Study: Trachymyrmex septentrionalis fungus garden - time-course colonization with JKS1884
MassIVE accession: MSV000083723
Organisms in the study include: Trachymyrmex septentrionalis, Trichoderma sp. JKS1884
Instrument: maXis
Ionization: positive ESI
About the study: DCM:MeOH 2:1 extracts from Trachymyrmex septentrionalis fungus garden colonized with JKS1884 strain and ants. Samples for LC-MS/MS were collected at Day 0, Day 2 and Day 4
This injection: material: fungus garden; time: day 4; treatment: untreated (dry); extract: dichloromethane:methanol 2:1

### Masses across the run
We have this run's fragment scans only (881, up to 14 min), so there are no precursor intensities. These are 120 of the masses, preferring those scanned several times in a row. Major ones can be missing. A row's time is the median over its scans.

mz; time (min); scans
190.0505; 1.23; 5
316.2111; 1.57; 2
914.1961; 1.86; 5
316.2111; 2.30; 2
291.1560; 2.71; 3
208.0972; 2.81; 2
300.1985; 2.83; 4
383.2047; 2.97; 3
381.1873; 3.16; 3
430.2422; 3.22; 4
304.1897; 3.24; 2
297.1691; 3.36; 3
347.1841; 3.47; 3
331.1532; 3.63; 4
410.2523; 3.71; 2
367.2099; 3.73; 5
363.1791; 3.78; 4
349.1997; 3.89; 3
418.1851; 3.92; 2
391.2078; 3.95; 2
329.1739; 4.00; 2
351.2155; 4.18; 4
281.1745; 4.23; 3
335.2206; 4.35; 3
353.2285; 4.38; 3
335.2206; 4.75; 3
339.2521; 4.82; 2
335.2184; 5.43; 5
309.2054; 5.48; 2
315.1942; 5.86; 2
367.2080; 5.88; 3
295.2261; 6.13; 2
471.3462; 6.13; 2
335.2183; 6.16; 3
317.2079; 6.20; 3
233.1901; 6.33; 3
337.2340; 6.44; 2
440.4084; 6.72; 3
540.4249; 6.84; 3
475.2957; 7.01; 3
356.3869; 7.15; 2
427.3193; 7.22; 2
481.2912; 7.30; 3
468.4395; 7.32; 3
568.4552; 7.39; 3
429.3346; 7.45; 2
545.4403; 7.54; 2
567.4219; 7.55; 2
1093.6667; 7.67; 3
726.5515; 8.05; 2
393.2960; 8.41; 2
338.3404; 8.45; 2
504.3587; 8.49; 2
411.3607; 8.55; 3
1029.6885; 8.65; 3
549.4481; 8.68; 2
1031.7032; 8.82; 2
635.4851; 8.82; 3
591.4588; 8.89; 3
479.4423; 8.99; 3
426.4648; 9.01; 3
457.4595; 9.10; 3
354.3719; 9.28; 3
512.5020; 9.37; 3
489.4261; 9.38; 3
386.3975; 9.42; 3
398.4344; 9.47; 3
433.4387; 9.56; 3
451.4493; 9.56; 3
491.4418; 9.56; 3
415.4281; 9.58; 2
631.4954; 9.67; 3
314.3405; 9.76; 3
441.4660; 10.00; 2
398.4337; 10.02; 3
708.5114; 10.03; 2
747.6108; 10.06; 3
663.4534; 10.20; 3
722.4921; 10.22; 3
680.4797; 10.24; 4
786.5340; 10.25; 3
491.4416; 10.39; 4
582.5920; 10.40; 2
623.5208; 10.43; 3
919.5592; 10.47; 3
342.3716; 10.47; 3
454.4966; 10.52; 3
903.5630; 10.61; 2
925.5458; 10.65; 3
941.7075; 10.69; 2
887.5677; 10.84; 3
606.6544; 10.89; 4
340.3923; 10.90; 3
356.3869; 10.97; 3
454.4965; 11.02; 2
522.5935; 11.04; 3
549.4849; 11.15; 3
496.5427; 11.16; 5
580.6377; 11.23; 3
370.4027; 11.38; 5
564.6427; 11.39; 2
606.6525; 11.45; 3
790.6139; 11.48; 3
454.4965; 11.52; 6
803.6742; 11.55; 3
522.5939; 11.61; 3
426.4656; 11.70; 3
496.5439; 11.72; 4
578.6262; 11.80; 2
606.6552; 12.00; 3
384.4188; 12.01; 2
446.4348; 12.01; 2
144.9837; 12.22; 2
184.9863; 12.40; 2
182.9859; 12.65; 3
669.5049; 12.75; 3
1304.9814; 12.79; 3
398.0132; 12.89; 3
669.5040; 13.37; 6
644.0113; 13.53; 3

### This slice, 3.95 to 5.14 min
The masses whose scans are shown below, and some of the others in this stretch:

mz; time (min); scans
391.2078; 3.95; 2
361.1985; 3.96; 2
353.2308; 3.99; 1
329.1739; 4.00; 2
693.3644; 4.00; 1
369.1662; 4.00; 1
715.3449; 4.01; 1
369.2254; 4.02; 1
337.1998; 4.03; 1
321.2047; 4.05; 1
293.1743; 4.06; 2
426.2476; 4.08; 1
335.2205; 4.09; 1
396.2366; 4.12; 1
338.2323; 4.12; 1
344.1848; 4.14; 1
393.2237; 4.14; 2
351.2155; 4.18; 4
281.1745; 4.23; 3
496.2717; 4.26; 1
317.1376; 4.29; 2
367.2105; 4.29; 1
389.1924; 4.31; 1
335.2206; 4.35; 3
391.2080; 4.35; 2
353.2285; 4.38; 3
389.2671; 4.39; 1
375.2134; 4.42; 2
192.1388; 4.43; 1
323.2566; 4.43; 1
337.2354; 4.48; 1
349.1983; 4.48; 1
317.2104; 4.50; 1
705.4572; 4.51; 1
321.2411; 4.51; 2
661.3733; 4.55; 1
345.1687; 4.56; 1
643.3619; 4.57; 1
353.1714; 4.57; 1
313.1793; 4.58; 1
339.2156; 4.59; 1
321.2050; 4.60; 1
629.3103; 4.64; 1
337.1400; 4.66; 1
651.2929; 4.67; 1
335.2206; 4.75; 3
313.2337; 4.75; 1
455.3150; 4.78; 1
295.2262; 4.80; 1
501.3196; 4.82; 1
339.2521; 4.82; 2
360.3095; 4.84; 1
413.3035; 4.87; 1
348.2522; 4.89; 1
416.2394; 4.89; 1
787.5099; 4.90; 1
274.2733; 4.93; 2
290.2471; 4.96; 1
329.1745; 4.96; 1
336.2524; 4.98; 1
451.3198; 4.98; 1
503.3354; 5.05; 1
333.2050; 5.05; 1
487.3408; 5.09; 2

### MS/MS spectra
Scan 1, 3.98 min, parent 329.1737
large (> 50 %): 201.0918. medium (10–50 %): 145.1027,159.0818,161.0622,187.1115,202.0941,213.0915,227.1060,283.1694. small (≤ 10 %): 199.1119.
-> Composition C20H25O4+; not identified further. Estimated probability 1.00. Likely class: Prenol lipids.
Peak formulas, by exact mass: 145.1027: C11H13+ | 159.0818: C11H11O+ | 187.1115: C13H15O+ | 199.1119: C14H15O+ | 201.0918: C13H13O2+ | 213.0915: C14H13O2+ | 283.1694: C19H23O2+ (CH2O2 lost)

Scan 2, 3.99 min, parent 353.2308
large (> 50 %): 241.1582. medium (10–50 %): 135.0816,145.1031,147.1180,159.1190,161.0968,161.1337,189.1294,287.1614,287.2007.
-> Best ion formula, uncertain: C20H33O5+.

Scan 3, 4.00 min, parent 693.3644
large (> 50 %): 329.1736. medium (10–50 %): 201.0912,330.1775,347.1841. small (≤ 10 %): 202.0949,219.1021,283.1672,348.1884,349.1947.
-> Best ion formula, uncertain: C40H53O10+. This ion alone may not settle the call.

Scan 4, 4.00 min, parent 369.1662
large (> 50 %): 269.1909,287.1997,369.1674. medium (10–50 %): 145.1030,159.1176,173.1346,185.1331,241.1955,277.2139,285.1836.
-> Composition C20H26NaO5+; not identified further. A better scan would help confirm this. Estimated probability 0.90.
Peak formulas, by exact mass: 159.1176: C12H15+ | 173.1346: C13H17+ | 185.1331: C14H17+ | 285.1836: C17H26NaO2+ (C3O3 lost) | 369.1674: C20H26NaO5+ (precursor)

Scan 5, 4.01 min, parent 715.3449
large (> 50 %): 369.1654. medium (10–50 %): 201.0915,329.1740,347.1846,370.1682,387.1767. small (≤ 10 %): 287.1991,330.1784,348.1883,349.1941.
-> Best ion formula, uncertain: C40H52NaO10+. Estimated probability 0.81.
Peak formulas, by exact mass: 201.0915: C13H13O2+ | 287.1991: C17H28NaO2+ | 329.1740: C18H26NaO4+ | 347.1846: C18H28NaO5+ | 387.1767: C29H23O+

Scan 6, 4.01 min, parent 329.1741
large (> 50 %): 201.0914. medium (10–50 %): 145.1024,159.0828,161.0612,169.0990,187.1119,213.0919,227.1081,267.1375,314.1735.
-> Likely formula C20H24O4 ([M+H]+, ion C20H25O4+). Estimated probability 0.80.
Peak formulas, by exact mass: 145.1024: C11H13+ | 161.0612: C10H9O2+ | 187.1119: C13H15O+ | 201.0914: C13H13O2+ | 213.0919: C14H13O2+ | 227.1081: C15H15O2+

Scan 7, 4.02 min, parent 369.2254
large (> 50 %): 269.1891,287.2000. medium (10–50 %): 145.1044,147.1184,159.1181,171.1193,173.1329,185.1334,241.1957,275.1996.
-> Composition C20H33O6+; not identified further. This ion alone may not settle the call.

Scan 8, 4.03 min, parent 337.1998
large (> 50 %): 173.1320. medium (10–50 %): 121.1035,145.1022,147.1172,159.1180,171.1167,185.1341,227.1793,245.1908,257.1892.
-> Best ion formula, uncertain: C19H29O5+. A better scan would help confirm this.

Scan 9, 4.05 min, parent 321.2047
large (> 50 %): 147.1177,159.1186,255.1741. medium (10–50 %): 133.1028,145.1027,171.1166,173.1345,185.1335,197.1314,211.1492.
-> Likely formula C19H28O4 ([M+H]+, ion C19H29O4+). Estimated probability 0.84.
Peak formulas, by exact mass: 133.1028: C10H13+ | 145.1027: C11H13+ | 147.1177: C11H15+ | 159.1186: C12H15+ | 171.1166: C13H15+ | 173.1345: C13H17+ | 185.1335: C14H17+ | 211.1492: C16H19+ | 255.1741: C18H23O+

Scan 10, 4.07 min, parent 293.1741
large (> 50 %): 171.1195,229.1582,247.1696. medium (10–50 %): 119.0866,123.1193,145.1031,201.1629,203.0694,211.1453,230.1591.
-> Composition C17H25O4+; not identified further. A better scan would help confirm this.

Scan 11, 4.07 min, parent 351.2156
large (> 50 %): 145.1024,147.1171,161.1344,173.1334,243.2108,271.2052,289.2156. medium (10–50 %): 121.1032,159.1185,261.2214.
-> Likely formula C20H30O5 ([M+H]+, ion C20H31O5+). Estimated probability 0.84.
Peak formulas, by exact mass: 145.1024: C11H13+ | 147.1171: C11H15+ | 159.1185: C12H15+ | 161.1344: C12H17+ | 173.1334: C13H17+ | 243.2108: C18H27+ | 261.2214: C18H29O+ (C2H2O4 lost)

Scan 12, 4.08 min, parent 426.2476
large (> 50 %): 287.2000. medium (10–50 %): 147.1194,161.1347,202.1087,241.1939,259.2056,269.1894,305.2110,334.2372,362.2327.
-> Likely formula C22H35NO7 ([M+H]+, ion C22H36NO7+).

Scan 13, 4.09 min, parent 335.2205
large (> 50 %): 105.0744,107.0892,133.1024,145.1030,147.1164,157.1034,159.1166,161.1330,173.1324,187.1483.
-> Composition C20H31O4+; not identified further. A better scan would help confirm this.

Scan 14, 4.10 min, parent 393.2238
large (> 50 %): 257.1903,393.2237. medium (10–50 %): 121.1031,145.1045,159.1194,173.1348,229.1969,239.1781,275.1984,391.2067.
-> Likely formula C20H34O6 ([M+Na]+, ion C20H34NaO6+). Estimated probability 0.78.
Peak formulas, by exact mass: 229.1969: C17H25+ | 275.1984: C16H28NaO2+ | 393.2237: C20H34NaO6+ (precursor)
Chance of each structure for C20H34O6 [M+Na]+: grayanotoxin III, CC1(O)CC23CC(O)C4(O)C(CC(O)C4(C)C)C(C)(O)C2CCC1C3O 0.18 | CC1(O)CC23CC1CCC2C(C)(O)C1CC(O)C(C)(C)C1(O)C(O)C3O 0.04 | CC1(O)C2CCC3(O)CC2(CC(O)C2(O)C1CC(O)C2(C)C)CC3(C)O 0.04 | CC1CCC2C(C)(CO)C(O)CCC2(C)C12CCC(CO)(CC(=O)O)O2 0.03 | something else 0.71

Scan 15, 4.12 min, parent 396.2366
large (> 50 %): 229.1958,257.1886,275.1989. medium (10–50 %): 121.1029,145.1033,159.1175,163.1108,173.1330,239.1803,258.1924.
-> Best ion formula, uncertain: C21H34NO6+.

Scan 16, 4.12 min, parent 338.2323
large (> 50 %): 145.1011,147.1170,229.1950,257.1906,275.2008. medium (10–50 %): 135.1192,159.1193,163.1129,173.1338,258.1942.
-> Best ion formula, uncertain: C19H32NO4+. Estimated probability 0.86.
Peak formulas, by exact mass: 145.1011: C11H13+ | 147.1170: C11H15+ | 163.1129: C11H15O+ | 173.1338: C13H17+ | 229.1950: C17H25+ | 257.1906: C18H25O+ | 275.2008: C18H27O2+ (CH5NO2 lost)

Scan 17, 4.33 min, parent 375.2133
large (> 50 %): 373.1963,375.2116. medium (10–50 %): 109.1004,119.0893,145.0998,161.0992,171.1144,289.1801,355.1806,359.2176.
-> No annotation.

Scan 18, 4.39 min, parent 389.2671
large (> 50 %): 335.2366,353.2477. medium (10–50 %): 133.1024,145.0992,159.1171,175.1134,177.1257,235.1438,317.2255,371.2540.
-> Composition C24H37O4+; not identified further.

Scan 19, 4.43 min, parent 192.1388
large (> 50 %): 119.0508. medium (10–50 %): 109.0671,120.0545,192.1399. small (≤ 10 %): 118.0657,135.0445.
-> Composition C12H18NO+; not identified further. Estimated probability 1.00. Likely class: Benzene and substituted derivatives.
Peak formulas, by exact mass: 118.0657: C8H8N+ (C4H10O lost) | 119.0508: C8H7O+ (C4H11N lost) | 192.1399: C12H18NO+ (precursor)

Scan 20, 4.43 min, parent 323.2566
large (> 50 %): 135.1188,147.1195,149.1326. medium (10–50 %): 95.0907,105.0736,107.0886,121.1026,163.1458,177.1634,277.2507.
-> Composition C20H35O3+; not identified further. Much of the strong signal is not assigned to this ion.

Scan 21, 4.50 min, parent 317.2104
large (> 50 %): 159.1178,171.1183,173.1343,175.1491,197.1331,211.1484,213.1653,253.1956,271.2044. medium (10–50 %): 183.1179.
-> Composition C20H29O3+; not identified further. Estimated probability 1.00.
Peak formulas, by exact mass: 159.1178: C12H15+ | 171.1183: C13H15+ | 173.1343: C13H17+ | 175.1491: C13H19+ | 183.1179: C14H15+ | 197.1331: C15H17+ | 211.1484: C16H19+ | 213.1653: C16H21+ | 253.1956: C19H25+ (CH2O2 + H2O lost)

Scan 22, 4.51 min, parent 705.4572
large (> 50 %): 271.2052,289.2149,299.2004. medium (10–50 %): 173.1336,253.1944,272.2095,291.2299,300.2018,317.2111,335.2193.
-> Small ions: 173.1336 C13H17+.

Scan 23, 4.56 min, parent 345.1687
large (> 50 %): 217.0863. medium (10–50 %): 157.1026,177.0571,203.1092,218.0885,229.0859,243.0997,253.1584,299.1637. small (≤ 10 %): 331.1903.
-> Likely formula C20H24O5 ([M+H]+, ion C20H25O5+). Estimated probability 0.96. Likely class: Prenol lipids.
Peak formulas, by exact mass: 157.1026: C12H13+ | 217.0863: C13H13O3+ | 229.0859: C14H13O3+ | 253.1584: C18H21O+ (C2H4O4 lost) | 299.1637: C19H23O3+ (CH2O2 lost)
Chance of each structure for C20H24O5 [M+H]+: CC(C(=O)O)c1ccc2c(c1)C(=O)CC1C(C)(C(=O)O)CCCC21C (in silico) 0.19 | CC1(C(=O)O)CCCC2(C)C3=C(CCC12)C(=O)C1=C(CC3)C(=O)OC1 0.05 | something else 0.76

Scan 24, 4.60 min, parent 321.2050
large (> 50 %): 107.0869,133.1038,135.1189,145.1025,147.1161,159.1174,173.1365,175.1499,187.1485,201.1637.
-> Likely formula C19H28O4 ([M+H]+, ion C19H29O4+).

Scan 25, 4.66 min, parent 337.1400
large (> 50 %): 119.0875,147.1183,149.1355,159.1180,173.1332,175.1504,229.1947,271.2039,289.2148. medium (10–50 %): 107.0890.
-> Composition C19H22NaO4+; not identified further. This ion alone may not settle the call. Much of the strong signal is not assigned to this ion.

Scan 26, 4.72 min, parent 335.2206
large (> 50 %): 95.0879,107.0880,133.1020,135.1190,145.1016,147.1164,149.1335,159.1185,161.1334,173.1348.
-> Composition C20H31O4+; not identified further. A better scan would help confirm this.

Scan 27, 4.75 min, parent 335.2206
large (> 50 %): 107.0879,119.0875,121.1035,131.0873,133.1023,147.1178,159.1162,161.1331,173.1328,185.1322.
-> Composition C20H31O4+; not identified further. A better scan would help confirm this.

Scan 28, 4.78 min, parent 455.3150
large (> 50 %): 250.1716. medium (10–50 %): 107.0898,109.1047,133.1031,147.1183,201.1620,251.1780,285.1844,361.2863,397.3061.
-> Best ion formula, uncertain: C29H43O4+.

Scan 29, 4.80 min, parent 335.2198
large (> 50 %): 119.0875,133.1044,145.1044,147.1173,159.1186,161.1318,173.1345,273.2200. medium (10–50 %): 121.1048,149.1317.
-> Composition C20H31O4+; not identified further. A better scan would help confirm this.

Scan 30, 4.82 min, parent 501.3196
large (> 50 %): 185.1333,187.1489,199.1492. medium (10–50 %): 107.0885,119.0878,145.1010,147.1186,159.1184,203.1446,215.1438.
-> Best ion formula, uncertain: C30H45O6+. Estimated probability 0.83.
Peak formulas, by exact mass: 145.1010: C11H13+ | 147.1186: C11H15+ | 159.1184: C12H15+ | 185.1333: C14H17+ | 187.1489: C14H19+ | 199.1492: C15H19+ | 203.1446: C14H19O+ | 215.1438: C15H19O+

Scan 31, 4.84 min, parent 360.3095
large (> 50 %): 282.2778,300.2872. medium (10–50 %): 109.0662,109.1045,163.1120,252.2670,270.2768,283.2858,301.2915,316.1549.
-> Best ion formula, uncertain: C20H42NO4+.

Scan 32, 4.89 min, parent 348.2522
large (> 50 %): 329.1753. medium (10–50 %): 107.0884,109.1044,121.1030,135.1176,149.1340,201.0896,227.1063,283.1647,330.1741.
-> Composition C21H34NO3+; not identified further. Much of the strong signal is not assigned to this ion.

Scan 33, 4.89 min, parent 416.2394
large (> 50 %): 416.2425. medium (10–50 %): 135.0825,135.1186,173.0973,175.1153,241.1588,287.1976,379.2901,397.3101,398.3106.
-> Likely formula C22H35NO5 ([M+Na]+, ion C22H35NNaO5+). This ion alone may not settle the call. Estimated probability 0.91.
Peak formulas, by exact mass: 135.1186: C10H15+ | 173.0973: C12H13O+ | 416.2425: C22H35NNaO5+ (precursor)

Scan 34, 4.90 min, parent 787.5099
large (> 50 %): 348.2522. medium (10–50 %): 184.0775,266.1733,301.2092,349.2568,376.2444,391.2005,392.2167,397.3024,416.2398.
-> Best ion formula, uncertain: C44H71N2O10+. This ion alone may not settle the call. Estimated probability 0.60.
Peak formulas, by exact mass: 184.0775: C12H10NO+ | 416.2398: C31H30N+

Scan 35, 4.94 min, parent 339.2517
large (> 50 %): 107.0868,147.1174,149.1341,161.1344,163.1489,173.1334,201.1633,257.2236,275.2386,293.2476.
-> Ranked ion formulas (unconfirmed): C20H35O4+ 0.79. Top candidate: [M+H]+ of C20H34O4. If C20H35O4+: peaks explained: 293.2476 C19H33O2+, 275.2386 C19H31O+, 173.1334 C13H17+, 163.1489 C12H19+, 161.1344 C12H17+, 149.1341 C11H17+, 147.1174 C11H15+, 107.0868 C8H11+. Losses from the precursor: CH2O2 to 293.2476, CH2O2 + H2O to 275.2386.

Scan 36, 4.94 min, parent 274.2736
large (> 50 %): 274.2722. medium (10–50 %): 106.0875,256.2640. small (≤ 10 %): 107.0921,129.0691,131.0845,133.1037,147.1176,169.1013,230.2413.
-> Losses from the precursor: H2O to 256.2640. Small ions: 106.0875 C4H12NO2+.

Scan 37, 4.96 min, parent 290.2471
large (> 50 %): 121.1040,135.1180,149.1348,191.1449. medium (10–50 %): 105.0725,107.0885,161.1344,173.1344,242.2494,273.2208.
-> Best ion formula, uncertain: C19H32NO+.

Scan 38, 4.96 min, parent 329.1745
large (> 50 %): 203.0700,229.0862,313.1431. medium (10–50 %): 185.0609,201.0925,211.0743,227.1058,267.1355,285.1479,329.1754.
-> Composition C20H25O4+; not identified further. Estimated probability 0.99.
Peak formulas, by exact mass: 185.0609: C12H9O2+ | 201.0925: C13H13O2+ | 203.0700: C12H11O3+ | 229.0862: C14H13O3+ | 313.1431: C19H21O4+ (CH4 lost) | 329.1754: C20H25O4+ (precursor)

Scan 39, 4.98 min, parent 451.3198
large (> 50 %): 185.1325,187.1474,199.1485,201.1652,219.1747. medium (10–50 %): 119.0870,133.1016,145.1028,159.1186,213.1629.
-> Composition C30H43O3+; not identified further. Estimated probability 1.00. Likely class: Prenol lipids.
Peak formulas, by exact mass: 119.0870: C9H11+ | 133.1016: C10H13+ | 145.1028: C11H13+ | 159.1186: C12H15+ | 185.1325: C14H17+ | 199.1485: C15H19+ | 201.1652: C15H21+ | 219.1747: C15H23O+

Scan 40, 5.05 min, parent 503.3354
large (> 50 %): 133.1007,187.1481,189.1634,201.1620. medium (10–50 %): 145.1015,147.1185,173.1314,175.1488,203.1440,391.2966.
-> Likely formula C30H46O6 ([M+H]+, ion C30H47O6+).

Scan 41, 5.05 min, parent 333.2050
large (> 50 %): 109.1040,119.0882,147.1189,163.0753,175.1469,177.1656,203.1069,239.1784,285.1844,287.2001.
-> Likely formula C20H28O4 ([M+H]+, ion C20H29O4+). Estimated probability 0.92.
Peak formulas, by exact mass: 163.0753: C10H11O2+ | 177.1656: C13H21+ | 203.1069: C13H15O2+ | 287.2001: C19H27O2+ (CH2O2 lost)
Chance of each structure: Dehydroandrographolide, C=C1CCC2C(C)(CO)C(O)CCC2(C)C1CC=C1C=COC1=O as [M+H]+ 0.13 | C=C1CCC2C(C)(CO)C(O)CCC2(C)C1CC(O)C1=CCOC1=O as [M+H-H2O]+ 0.12 | pinusolidic acid, C=C1CCC2C(C)(C(=O)O)CCCC2(C)C1CCC1=CCOC1=O as [M+H]+ 0.04 | something else 0.71

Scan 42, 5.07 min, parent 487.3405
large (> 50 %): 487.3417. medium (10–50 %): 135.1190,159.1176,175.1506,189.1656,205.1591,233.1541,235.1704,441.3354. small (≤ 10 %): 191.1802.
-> Likely formula C30H46O5 ([M+H]+, ion C30H47O5+). Estimated probability 0.94. Likely class: Prenol lipids.
Peak formulas, by exact mass: 159.1176: C12H15+ | 189.1656: C14H21+ | 191.1802: C14H23+ | 205.1591: C14H21O+ | 233.1541: C15H21O2+ | 235.1704: C15H23O2+ | 487.3417: C30H47O5+ (precursor)

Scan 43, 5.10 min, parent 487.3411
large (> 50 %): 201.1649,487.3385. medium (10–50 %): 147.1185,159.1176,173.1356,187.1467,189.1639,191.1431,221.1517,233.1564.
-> Small ions: 159.1176 C12H15+, 147.1185 C11H15+.

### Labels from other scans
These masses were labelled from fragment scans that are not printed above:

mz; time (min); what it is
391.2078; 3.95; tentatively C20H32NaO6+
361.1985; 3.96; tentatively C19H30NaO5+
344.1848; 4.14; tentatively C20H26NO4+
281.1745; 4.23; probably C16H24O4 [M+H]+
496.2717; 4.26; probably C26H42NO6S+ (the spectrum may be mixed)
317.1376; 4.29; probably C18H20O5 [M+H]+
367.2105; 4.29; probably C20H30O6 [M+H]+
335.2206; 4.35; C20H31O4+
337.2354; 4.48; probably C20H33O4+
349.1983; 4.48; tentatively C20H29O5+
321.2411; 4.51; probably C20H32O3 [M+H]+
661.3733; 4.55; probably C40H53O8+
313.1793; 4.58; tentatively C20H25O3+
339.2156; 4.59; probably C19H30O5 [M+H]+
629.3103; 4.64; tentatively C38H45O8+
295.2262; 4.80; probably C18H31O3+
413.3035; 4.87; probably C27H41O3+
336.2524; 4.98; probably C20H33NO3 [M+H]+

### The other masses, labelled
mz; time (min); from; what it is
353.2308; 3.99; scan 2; tentatively C20H33O5+
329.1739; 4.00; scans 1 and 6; probably C20H24O4 [M+H]+
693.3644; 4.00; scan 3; tentatively C40H53O10+
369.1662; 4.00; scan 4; probably C20H26NaO5+
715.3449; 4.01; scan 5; tentatively C40H52NaO10+
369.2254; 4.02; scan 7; probably C20H33O6+
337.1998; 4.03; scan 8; tentatively C19H29O5+
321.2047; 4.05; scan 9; probably C19H28O4 [M+H]+
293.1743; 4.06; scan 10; probably C17H25O4+
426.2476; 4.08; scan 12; probably C22H35NO7 [M+H]+
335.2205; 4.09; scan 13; probably C20H31O4+
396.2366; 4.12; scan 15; tentatively C21H34NO6+
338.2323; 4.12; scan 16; tentatively C19H32NO4+
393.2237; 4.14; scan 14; probably C20H34O6 [M+Na]+
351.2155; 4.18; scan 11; probably C20H30O5 [M+H]+
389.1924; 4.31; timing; probably [M+Na]+ of the molecule that gives 367.2105 (C20H30O6)
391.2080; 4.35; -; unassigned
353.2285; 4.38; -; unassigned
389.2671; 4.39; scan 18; probably C24H37O4+
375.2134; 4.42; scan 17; unassigned
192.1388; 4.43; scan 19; C12H18NO+
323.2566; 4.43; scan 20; probably C20H35O3+ (the spectrum may be mixed)
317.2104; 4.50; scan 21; C20H29O3+
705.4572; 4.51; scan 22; unassigned
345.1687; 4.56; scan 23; probably C20H24O5 [M+H]+
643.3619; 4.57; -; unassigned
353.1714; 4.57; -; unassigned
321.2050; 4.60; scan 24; probably C19H28O4 [M+H]+
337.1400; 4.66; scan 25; probably C19H22NaO4+ (the spectrum may be mixed)
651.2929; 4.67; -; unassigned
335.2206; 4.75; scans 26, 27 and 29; probably C20H31O4+
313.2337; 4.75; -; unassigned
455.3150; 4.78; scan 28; tentatively C29H43O4+
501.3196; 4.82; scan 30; tentatively C30H45O6+
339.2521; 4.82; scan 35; unassigned
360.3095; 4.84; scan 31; tentatively C20H42NO4+
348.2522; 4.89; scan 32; probably C21H34NO3+ (the spectrum may be mixed)
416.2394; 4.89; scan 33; probably C22H35NO5 [M+Na]+
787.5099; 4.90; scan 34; tentatively C44H71N2O10+
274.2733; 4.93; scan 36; unassigned
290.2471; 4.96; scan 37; tentatively C19H32NO+
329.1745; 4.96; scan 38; C20H25O4+
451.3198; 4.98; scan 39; C30H43O3+
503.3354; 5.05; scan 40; probably C30H46O6 [M+H]+
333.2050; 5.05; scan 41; probably C20H28O4 [M+H]+
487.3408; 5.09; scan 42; probably C30H46O5 [M+H]+

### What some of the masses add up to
- At 4.29 min, 2 masses probably come from one molecule, C20H30O6: 367.2105 [M+H]+ and 389.1924 [M+Na]+.